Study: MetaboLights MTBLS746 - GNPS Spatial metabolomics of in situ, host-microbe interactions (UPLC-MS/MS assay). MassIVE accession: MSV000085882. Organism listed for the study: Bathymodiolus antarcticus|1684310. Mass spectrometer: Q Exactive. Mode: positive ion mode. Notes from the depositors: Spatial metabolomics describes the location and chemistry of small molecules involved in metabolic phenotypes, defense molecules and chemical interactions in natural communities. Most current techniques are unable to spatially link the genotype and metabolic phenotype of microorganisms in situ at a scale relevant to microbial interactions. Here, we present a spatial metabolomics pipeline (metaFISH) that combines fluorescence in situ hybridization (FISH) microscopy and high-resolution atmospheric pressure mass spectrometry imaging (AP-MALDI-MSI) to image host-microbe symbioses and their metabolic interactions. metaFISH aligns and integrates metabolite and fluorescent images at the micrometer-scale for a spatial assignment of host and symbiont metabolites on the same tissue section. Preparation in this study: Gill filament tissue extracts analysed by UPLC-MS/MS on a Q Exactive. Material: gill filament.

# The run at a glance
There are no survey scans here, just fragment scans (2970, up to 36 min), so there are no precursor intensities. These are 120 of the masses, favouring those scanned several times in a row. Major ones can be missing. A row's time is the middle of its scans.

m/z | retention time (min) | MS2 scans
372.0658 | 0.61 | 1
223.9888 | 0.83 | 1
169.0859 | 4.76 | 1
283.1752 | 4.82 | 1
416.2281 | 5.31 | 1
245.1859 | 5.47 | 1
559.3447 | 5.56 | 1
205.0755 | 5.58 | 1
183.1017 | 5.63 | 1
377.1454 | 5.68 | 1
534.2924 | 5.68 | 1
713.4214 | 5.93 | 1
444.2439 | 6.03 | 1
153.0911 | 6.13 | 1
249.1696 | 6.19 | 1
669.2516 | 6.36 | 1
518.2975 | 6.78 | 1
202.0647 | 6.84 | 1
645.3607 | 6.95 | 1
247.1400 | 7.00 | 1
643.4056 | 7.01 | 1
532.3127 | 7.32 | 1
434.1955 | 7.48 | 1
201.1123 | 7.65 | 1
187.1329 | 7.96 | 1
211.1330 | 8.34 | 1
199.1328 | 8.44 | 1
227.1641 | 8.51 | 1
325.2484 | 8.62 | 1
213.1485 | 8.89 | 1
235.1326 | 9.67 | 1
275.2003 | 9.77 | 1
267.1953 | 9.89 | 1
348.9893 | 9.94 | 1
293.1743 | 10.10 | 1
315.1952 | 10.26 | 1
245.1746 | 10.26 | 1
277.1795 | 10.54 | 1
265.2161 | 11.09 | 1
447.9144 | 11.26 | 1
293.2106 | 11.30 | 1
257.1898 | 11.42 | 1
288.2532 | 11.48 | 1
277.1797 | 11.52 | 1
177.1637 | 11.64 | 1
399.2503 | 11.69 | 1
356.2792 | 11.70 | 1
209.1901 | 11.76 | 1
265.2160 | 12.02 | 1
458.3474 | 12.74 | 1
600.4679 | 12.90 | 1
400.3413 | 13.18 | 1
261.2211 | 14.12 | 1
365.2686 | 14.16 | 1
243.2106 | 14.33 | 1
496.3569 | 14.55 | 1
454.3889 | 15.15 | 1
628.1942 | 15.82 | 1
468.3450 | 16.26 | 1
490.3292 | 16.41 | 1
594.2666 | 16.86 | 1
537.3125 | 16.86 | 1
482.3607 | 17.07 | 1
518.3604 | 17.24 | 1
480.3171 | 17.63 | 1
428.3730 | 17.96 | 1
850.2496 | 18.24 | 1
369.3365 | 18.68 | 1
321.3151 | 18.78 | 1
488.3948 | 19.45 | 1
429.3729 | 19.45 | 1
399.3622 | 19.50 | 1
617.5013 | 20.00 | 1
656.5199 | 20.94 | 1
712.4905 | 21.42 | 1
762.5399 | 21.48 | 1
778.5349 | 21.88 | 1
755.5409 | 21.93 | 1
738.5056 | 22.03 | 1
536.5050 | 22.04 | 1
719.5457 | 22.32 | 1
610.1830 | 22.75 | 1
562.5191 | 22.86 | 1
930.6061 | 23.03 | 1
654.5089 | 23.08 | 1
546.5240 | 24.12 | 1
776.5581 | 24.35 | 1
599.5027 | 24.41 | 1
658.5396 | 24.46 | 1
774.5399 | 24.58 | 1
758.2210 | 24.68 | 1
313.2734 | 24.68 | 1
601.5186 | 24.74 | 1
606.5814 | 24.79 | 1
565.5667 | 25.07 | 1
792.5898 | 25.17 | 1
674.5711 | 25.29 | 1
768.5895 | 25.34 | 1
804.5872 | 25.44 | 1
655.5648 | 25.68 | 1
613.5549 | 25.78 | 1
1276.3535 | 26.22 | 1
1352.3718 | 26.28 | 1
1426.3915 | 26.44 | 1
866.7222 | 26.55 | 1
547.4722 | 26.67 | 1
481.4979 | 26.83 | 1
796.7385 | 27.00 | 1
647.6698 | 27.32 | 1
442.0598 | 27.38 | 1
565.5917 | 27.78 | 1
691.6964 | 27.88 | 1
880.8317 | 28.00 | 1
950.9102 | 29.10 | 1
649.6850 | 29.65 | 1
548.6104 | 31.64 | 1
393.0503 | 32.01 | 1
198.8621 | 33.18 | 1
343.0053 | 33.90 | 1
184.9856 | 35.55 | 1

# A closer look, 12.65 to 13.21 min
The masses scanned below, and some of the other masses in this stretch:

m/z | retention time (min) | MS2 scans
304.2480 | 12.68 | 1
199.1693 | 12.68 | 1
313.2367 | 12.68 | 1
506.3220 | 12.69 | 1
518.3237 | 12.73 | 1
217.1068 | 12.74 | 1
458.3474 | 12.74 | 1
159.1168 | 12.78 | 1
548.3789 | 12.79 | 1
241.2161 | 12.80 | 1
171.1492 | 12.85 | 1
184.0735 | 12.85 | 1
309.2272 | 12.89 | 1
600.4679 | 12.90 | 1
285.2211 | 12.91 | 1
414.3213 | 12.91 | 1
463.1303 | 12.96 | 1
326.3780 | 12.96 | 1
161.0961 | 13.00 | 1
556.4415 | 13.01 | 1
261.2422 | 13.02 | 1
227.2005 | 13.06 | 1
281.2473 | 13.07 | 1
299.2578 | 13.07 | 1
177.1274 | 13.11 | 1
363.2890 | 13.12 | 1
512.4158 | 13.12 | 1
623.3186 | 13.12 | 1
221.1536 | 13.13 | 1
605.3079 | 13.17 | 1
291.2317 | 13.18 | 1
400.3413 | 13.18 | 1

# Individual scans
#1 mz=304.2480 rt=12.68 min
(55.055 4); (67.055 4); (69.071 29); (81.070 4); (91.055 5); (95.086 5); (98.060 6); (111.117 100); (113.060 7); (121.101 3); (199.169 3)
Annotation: Likely 2,2,4-Trimethyl-1,3-pentadienol diisobutyrate, CC(C)C(=O)OCC(C)(C)C(OC(=O)C(C)C)C(C)C (C16H30O4, [M+NH4]+). Estimated probability 0.84. Likely class: Carboxylic acids and derivatives.
Peak assignments: 113.060 = C6H9O2+; 111.117 = C8H15+; 95.086 = C7H11+; 91.055 = C7H7+; 69.071 = C5H9+; 67.055 = C5H7+
Candidates for C16H30O4 [M+NH4]+, with the chance of each: 2,2,4-Trimethyl-1,3-pentadienol diisobutyrate, CC(C)C(=O)OCC(C)(C)C(OC(=O)C(C)C)C(C)C: 84%; (3-butanoyloxy-2,2,4-trimethylpentyl) butanoate, CCCC(=O)OCC(C)(C)C(OC(=O)CCC)C(C)C: 4%; other: 12%

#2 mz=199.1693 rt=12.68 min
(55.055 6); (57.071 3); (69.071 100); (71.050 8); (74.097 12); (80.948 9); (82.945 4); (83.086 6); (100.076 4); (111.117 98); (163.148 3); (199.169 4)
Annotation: The ion is C12H23O2+. Estimated probability 1.00.
Peak assignments: 199.169 = precursor; 111.117 = C8H15+ (loss of C4H8O2); 83.086 = C6H11+; 71.050 = C4H7O+; 69.071 = C5H9+; 55.055 = C4H7+

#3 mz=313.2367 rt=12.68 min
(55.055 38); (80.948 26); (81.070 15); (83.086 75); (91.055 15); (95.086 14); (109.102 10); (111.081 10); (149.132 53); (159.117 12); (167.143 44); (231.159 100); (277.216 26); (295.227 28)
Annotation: The ion is C18H33O4+. Estimated probability 0.99.
Peak assignments: 277.216 = C18H29O2+ (loss of 2 H2O); 231.159 = C12H23O4+ (loss of C6H10); 167.143 = C11H19O+; 159.117 = C12H15+; 149.132 = C11H17+; 111.081 = C7H11O+; 109.102 = C8H13+; 95.086 = C7H11+; 91.055 = C7H7+; 83.086 = C6H11+; 81.070 = C6H9+; 55.055 = C4H7+

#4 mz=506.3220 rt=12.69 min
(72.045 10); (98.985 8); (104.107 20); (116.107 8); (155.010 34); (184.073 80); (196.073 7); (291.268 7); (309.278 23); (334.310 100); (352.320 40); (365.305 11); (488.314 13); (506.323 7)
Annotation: The ion is best explained as C25H49NO7P+.
Peak assignments: 506.323 = precursor; 488.314 = C25H47NO6P+ (loss of H2O); 365.305 = C23H41O3+; 291.268 = C20H35O+; 196.073 = C6H15NO4P+; 184.073 = C5H15NO4P+; 155.010 = C3H8O5P+; 116.107 = C6H14NO+; 104.107 = C5H14NO+; 98.985 = H4O4P+; 72.045 = C3H6NO+

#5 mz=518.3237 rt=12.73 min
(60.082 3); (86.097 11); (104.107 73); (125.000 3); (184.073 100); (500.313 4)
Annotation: lysophosphatidylcholine; LPC 18:3; C26H48NO7P; [M+H]+.
Peak assignments: 184.073 = C5H15NO4P+; 104.107 = C5H14NO+; 86.097 = C5H12N+

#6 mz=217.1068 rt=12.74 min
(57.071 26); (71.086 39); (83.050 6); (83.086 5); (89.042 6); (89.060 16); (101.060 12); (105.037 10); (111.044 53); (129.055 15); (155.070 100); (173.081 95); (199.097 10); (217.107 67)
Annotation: The ion is C10H17O5+. Estimated probability 0.99.
Peak assignments: 217.107 = precursor; 199.097 = C10H15O4+ (loss of H2O); 173.081 = C8H13O4+ (loss of C2H4O); 155.070 = C8H11O3+ (loss of C2H6O2); 129.055 = C6H9O3+ (loss of C4H8O2); 111.044 = C6H7O2+; 101.060 = C5H9O2+; 89.060 = C4H9O2+; 83.086 = C6H11+; 83.050 = C5H7O+; 71.086 = C5H11+; 57.071 = C4H9+

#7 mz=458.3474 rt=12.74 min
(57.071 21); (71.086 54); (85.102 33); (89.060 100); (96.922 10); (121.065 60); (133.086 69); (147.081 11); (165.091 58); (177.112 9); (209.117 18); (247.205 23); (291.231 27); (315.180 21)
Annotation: Tentatively CCCCCCCCCc1ccc(OCCOCCOCCOCCOCCO)cc1 or a related isomer (C25H44O6, [M+NH4]+). Estimated probability 0.51.
Peak assignments: 209.117 = C12H17O3+; 165.091 = C10H13O2+; 147.081 = C10H11O+; 121.065 = C8H9O+; 85.102 = C6H13+; 71.086 = C5H11+; 57.071 = C4H9+
Candidates for C25H44O6 [M+NH4]+, with the chance of each: CCCCCCCCCc1ccc(OCCOCCOCCOCCOCCO)cc1: 17%; CCCCCCC(C)(C)c1ccc(OCCOCCOCCOCCOCCO)cc1: 13%; other: 70%

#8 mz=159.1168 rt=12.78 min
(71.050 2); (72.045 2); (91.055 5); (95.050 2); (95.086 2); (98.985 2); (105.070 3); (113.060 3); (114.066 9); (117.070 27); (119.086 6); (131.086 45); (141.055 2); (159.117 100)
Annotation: The ion is C12H15+. Estimated probability 0.97.
Peak assignments: 159.117 = precursor; 131.086 = C10H11+ (loss of C2H4); 119.086 = C9H11+ (loss of C3H4); 117.070 = C9H9+ (loss of C3H6); 105.070 = C8H9+ (loss of C4H6); 95.086 = C7H11+ (loss of C5H4); 91.055 = C7H7+ (loss of C5H8)

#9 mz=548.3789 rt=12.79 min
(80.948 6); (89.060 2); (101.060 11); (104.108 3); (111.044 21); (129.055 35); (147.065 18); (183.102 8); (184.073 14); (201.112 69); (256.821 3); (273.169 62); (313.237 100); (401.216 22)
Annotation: Likely formula C28H50O9 ([M+NH4]+, ion C28H54NO9+). Estimated probability 0.95.
Peak assignments: 273.169 = C14H25O5+; 201.112 = C10H17O4+; 183.102 = C10H15O3+; 147.065 = C6H11O4+; 129.055 = C6H9O3+; 111.044 = C6H7O2+; 101.060 = C5H9O2+

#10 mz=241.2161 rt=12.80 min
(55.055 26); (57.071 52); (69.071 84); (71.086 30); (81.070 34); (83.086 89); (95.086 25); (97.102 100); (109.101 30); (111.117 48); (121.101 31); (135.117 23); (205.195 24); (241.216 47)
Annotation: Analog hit: 16-hydroxypalmitic acid | O=C(O)CCCCCCCCCCCCCCCO | [M+H-H2O]+ | delta -14.0157 | -CH2. That gives C15H29O2+. The scaffold is a hypothesis.
Peak assignments: 241.216 = precursor; 205.195 = C15H25+ (loss of 2 H2O); 121.101 = C9H13+; 111.117 = C8H15+; 109.101 = C8H13+; 97.102 = C7H13+; 95.086 = C7H11+; 83.086 = C6H11+; 81.070 = C6H9+; 71.086 = C5H11+; 69.071 = C5H9+; 57.071 = C4H9+; 55.055 = C4H7+

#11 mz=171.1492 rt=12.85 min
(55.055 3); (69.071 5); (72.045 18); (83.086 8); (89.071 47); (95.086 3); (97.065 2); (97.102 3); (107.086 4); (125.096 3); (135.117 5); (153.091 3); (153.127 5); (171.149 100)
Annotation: Tentatively 3-Cyclohexyl-1,1-dimethylurea, CN(C)C(=O)NC1CCCCC1 or a related isomer (C9H18N2O, [M+H]+). Estimated probability 0.54.
Peak assignments: 171.149 = precursor; 125.096 = C8H13O+ (loss of CH6N2); 107.086 = C8H11+; 97.102 = C7H13+ (loss of C2H6N2O); 97.065 = C6H9O+ (loss of C3H10N2); 95.086 = C7H11+ (loss of C2H8N2O); 89.071 = C3H9N2O+ (loss of C6H10); 83.086 = C6H11+ (loss of C3H8N2O); 72.045 = C3H6NO+ (loss of C6H13N); 69.071 = C5H9+; 55.055 = C4H7+
Candidates for C9H18N2O [M+H]+, with the chance of each: 3-Cyclohexyl-1,1-dimethylurea, CN(C)C(=O)NC1CCCCC1: 31%; other: 69%

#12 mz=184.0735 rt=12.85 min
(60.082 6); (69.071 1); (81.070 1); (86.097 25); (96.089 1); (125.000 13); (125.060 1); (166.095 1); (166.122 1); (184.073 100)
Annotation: The ion is C5H15NO4P+. Estimated probability 1.00.
Peak assignments: 184.073 = precursor; 125.000 = C2H6O4P+ (loss of C3H9N); 86.097 = C5H12N+ (loss of H3PO4); 60.082 = C3H10N+
Candidates for C5H14NO4P [M]+, with the chance of each: Phosphocholine, C[N+](C)(C)CCOP(=O)([O-])O: 47%; other: 53%

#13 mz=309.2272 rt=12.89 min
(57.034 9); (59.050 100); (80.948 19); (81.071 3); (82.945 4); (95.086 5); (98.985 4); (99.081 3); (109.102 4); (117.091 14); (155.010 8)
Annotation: Likely formula C15H32O6 ([M+H]+, ion C15H33O6+). Estimated probability 0.92.
Peak assignments: 117.091 = C6H13O2+; 109.102 = C8H13+; 95.086 = C7H11+; 59.050 = C3H7O+; 57.034 = C3H5O+

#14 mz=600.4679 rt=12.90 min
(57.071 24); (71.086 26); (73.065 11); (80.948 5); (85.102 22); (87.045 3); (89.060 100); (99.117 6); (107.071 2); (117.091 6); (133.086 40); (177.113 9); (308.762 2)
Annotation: Putatively Polidocanol (C30H62O10, [M+NH4]+): CCCCCCCCCCCCOCCOCCOCCOCCOCCOCCOCCOCCOCCO Chain isomers are possible.
Peak assignments: 177.113 = C8H17O4+; 133.086 = C6H13O3+; 117.091 = C6H13O2+; 89.060 = C4H9O2+; 85.102 = C6H13+; 73.065 = C4H9O+; 71.086 = C5H11+; 57.071 = C4H9+

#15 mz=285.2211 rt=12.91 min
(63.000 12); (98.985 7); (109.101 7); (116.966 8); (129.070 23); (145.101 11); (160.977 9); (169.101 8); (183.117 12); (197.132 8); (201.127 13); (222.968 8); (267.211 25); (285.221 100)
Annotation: The ion is C20H29O+. Estimated probability 0.99.
Peak assignments: 285.221 = precursor; 267.211 = C20H27+ (loss of H2O); 201.127 = C14H17O+ (loss of C6H12); 197.132 = C15H17+ (loss of C5H12O); 183.117 = C14H15+; 169.101 = C13H13+; 145.101 = C11H13+; 129.070 = C10H9+; 109.101 = C8H13+

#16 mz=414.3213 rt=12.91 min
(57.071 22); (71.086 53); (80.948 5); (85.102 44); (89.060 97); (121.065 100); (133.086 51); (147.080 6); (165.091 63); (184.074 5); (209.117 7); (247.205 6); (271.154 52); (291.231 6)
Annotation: Tentatively nonoxynol 4, CCCCCCCCCc1ccc(OCCOCCOCCOCCO)cc1 or a related isomer (C23H40O5, [M+NH4]+). Estimated probability 0.51.
Peak assignments: 271.154 = C14H23O5+; 209.117 = C12H17O3+; 165.091 = C10H13O2+; 147.080 = C10H11O+; 121.065 = C8H9O+; 85.102 = C6H13+; 71.086 = C5H11+; 57.071 = C4H9+

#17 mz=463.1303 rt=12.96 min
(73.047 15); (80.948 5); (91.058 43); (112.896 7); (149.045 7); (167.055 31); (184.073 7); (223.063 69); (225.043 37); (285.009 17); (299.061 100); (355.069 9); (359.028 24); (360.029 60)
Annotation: Reads as siloxane background ion. Estimated probability 0.90.

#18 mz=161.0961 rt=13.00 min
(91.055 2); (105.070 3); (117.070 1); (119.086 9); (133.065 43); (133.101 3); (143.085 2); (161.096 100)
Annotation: The ion is C11H13O+. Estimated probability 1.00.
Peak assignments: 161.096 = precursor; 143.085 = C11H11+ (loss of H2O); 133.101 = C10H13+ (loss of CO); 133.065 = C9H9O+ (loss of C2H4); 119.086 = C9H11+ (loss of C2H2O); 105.070 = C8H9+ (loss of C3H4O); 91.055 = C7H7+ (loss of C4H6O)

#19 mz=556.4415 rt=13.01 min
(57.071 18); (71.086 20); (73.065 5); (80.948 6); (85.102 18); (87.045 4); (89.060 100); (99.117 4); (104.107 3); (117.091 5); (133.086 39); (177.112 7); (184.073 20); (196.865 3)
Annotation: Likely formula C28H58O9 ([M+NH4]+, ion C28H62NO9+). Estimated probability 0.98.
Peak assignments: 177.112 = C8H17O4+; 133.086 = C6H13O3+; 117.091 = C6H13O2+; 89.060 = C4H9O2+; 87.045 = C4H7O2+; 85.102 = C6H13+; 73.065 = C4H9O+; 71.086 = C5H11+; 57.071 = C4H9+
Candidates for C28H58O9 [M+NH4]+, with the chance of each: Octaethylene glycol monododecyl ether, CCCCCCCCCCCCOCCOCCOCCOCCOCCOCCOCCOCCO: 57%; other: 43%

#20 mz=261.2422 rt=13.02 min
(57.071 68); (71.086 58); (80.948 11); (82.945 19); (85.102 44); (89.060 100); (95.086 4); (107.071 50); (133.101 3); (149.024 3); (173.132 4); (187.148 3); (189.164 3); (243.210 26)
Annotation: [M+H]+ of C15H32O3; probably 2-(2-undecoxyethoxy)ethanol, CCCCCCCCCCCOCCOCCO or a near isomer. Estimated probability 0.72.
Peak assignments: 107.071 = C4H11O3+; 85.102 = C6H13+; 71.086 = C5H11+; 57.071 = C4H9+

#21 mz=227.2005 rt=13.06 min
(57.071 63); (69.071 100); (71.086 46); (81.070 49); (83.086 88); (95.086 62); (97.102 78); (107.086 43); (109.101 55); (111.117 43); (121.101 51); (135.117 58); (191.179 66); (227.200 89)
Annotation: The ion is C14H27O2+. Estimated probability 1.00.
Peak assignments: 227.200 = precursor; 191.179 = C14H23+ (loss of 2 H2O); 121.101 = C9H13+; 111.117 = C8H15+; 109.101 = C8H13+; 107.086 = C8H11+; 97.102 = C7H13+; 95.086 = C7H11+; 83.086 = C6H11+; 81.070 = C6H9+; 71.086 = C5H11+; 69.071 = C5H9+; 57.071 = C4H9+

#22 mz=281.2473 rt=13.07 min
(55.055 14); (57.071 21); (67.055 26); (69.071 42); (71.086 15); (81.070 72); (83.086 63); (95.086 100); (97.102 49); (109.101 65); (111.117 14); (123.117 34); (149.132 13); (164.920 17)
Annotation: The ion is C18H33O2+. Estimated probability 1.00.
Peak assignments: 149.132 = C11H17+; 123.117 = C9H15+; 111.117 = C8H15+; 109.101 = C8H13+; 97.102 = C7H13+; 95.086 = C7H11+; 83.086 = C6H11+; 81.070 = C6H9+; 71.086 = C5H11+; 69.071 = C5H9+; 67.055 = C5H7+; 57.071 = C4H9+; 55.055 = C4H7+

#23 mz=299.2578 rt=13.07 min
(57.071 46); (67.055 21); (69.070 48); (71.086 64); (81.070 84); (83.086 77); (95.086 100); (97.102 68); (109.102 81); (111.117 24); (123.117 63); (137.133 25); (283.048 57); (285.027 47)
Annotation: The ion is C18H35O3+. Estimated probability 1.00.
Peak assignments: 137.133 = C10H17+; 123.117 = C9H15+; 111.117 = C8H15+; 109.102 = C8H13+; 97.102 = C7H13+; 95.086 = C7H11+; 83.086 = C6H11+; 81.070 = C6H9+; 71.086 = C5H11+; 69.070 = C5H9+; 67.055 = C5H7+; 57.071 = C4H9+

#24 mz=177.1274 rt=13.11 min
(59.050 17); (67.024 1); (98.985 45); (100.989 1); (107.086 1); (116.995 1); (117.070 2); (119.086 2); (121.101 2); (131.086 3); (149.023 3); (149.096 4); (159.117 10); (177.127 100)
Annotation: The ion is C12H17O+.

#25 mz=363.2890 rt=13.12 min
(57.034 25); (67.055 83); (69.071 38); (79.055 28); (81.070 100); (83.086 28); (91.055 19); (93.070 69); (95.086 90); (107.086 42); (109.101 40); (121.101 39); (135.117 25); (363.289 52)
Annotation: Likely formula C23H40O4 ([M+H-H2O]+, ion C23H39O3+). Estimated probability 0.75.
Peak assignments: 363.289 = precursor; 135.117 = C10H15+; 121.101 = C9H13+; 109.101 = C8H13+; 107.086 = C8H11+; 95.086 = C7H11+; 93.070 = C7H9+; 91.055 = C7H7+; 83.086 = C6H11+; 81.070 = C6H9+; 79.055 = C6H7+; 69.071 = C5H9+; 67.055 = C5H7+; 57.034 = C3H5O+

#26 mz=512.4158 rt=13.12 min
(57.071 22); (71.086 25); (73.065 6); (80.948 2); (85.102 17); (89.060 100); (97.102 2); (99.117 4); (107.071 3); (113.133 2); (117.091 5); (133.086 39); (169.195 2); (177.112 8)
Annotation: Tentatively Dodecylheptaglycol, CCCCCCCCCCCCOCCOCCOCCOCCOCCOCCOCCO or a related isomer (C26H54O8, [M+NH4]+). Estimated probability 0.52.
Peak assignments: 177.112 = C8H17O4+; 133.086 = C6H13O3+; 117.091 = C6H13O2+; 89.060 = C4H9O2+; 85.102 = C6H13+; 73.065 = C4H9O+; 71.086 = C5H11+; 57.071 = C4H9+
Candidates for C26H54O8 [M+NH4]+, with the chance of each: Dodecylheptaglycol, CCCCCCCCCCCCOCCOCCOCCOCCOCCOCCOCCO: 33%; other: 67%

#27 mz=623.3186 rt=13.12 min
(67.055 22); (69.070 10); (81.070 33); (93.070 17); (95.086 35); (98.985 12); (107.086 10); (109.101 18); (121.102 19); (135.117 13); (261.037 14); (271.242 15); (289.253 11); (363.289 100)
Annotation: The ion is C29H52O12P+. Estimated probability 0.99.
Peak assignments: 289.253 = C20H33O+; 271.242 = C20H31+; 135.117 = C10H15+; 121.102 = C9H13+; 109.101 = C8H13+; 107.086 = C8H11+; 98.985 = H4O4P+; 95.086 = C7H11+; 93.070 = C7H9+; 81.070 = C6H9+; 69.070 = C5H9+; 67.055 = C5H7+

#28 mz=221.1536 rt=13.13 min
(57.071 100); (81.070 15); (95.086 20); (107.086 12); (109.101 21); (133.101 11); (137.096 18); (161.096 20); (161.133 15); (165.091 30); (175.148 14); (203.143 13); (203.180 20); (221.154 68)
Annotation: The ion is C14H21O2+. Estimated probability 1.00.
Peak assignments: 221.154 = precursor; 203.143 = C14H19O+ (loss of H2O); 175.148 = C13H19+ (loss of CH2O2); 165.091 = C10H13O2+ (loss of C4H8); 161.133 = C12H17+ (loss of C2H4O2); 161.096 = C11H13O+ (loss of C3H8O); 137.096 = C9H13O+ (loss of C5H8O); 133.101 = C10H13+ (loss of C4H8O2); 109.101 = C8H13+; 107.086 = C8H11+; 95.086 = C7H11+; 81.070 = C6H9+; 57.071 = C4H9+

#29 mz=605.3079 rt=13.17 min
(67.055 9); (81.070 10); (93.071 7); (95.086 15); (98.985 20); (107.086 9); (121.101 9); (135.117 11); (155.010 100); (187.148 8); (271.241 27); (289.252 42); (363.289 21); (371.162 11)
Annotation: Best ion formula, uncertain: C29H50O11P+. Estimated probability 0.71.
Peak assignments: 371.162 = C18H28O6P+; 187.148 = C14H19+; 155.010 = C3H8O5P+; 135.117 = C10H15+; 121.101 = C9H13+; 107.086 = C8H11+; 98.985 = H4O4P+; 95.086 = C7H11+; 93.071 = C7H9+; 81.070 = C6H9+; 67.055 = C5H7+

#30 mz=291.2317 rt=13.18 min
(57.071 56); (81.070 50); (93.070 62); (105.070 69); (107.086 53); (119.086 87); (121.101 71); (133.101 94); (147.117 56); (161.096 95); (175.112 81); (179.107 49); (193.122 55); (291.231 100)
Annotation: The ion is C19H31O2+. Estimated probability 1.00.
Peak assignments: 291.231 = precursor; 193.122 = C12H17O2+ (loss of C7H14); 179.107 = C11H15O2+; 175.112 = C12H15O+; 161.096 = C11H13O+; 147.117 = C11H15+; 133.101 = C10H13+; 121.101 = C9H13+; 119.086 = C9H11+; 107.086 = C8H11+; 105.070 = C8H9+; 93.070 = C7H9+; 81.070 = C6H9+; 57.071 = C4H9+

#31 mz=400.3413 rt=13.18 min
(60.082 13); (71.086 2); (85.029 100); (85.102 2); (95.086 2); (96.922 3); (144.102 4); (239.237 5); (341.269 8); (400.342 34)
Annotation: The ion is C23H46NO4+. Estimated probability 1.00. Likely class: Fatty Acyls.
Peak assignments: 400.342 = precursor; 341.269 = C20H37O4+ (loss of C3H9N); 239.237 = C16H31O+; 85.029 = C4H5O2+; 60.082 = C3H10N+

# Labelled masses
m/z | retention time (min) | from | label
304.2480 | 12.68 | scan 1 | likely 2,2,4-Trimethyl-1,3-pentadienol diisobutyrate, C16H30O4 [M+NH4]+, usually a lab contaminant
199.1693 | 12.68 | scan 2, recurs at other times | C12H23O2+ (perhaps background, or a peak's tail)
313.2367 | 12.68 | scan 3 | C18H33O4+
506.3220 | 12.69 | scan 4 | C25H49NO7P+
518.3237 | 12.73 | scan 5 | LPC 18:3, C26H48NO7P [M+H]+
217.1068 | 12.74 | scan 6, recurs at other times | C10H17O5+ (perhaps background, or a peak's tail)
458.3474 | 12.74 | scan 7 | tentatively CCCCCCCCCc1ccc(OCCOCCOCCOCCOCCO)cc1 or an isomer, C25H44O6 [M+NH4]+, usually a lab contaminant
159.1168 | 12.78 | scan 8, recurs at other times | C12H15+ (perhaps background, or a peak's tail)
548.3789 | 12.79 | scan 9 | probably C28H50O9 [M+NH4]+
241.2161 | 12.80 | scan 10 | C15H29O2+
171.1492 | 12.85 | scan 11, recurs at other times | tentatively 3-Cyclohexyl-1,1-dimethylurea or an isomer, C9H18N2O [M+H]+ (perhaps background, or a peak's tail)
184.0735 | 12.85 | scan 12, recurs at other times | C5H15NO4P+ (perhaps background, or a peak's tail)
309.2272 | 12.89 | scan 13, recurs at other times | probably C15H32O6 [M+H]+ (perhaps background, or a peak's tail)
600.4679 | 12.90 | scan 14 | putatively Polidocanol or an isomer, C30H62O10 [M+NH4]+, usually a lab contaminant
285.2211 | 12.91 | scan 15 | C20H29O+
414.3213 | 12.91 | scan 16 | tentatively nonoxynol 4 or an isomer, C23H40O5 [M+NH4]+, usually a lab contaminant
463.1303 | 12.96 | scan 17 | probably a siloxane background ion
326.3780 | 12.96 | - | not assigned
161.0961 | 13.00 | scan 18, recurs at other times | C11H13O+ (perhaps background, or a peak's tail)
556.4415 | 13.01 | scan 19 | probably C28H58O9 [M+NH4]+, in a PEG-type series, so probably a contaminant
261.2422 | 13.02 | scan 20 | likely 2-(2-undecoxyethoxy)ethanol or an isomer, C15H32O3 [M+H]+, usually a lab contaminant
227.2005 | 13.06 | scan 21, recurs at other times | C14H27O2+ (perhaps background, or a peak's tail)
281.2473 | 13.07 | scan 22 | C18H33O2+
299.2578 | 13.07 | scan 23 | C18H35O3+
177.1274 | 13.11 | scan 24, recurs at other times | probably C12H17O+ (perhaps background, or a peak's tail)
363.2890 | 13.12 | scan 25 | probably C23H40O4 [M+H-H2O]+
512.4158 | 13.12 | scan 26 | tentatively Dodecylheptaglycol or an isomer, C26H54O8 [M+NH4]+, usually a lab contaminant
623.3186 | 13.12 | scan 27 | C29H52O12P+
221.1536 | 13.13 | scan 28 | C14H21O2+
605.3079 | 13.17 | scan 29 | tentatively C29H50O11P+
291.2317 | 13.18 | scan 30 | C19H31O2+
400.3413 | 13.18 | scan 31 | C23H46NO4+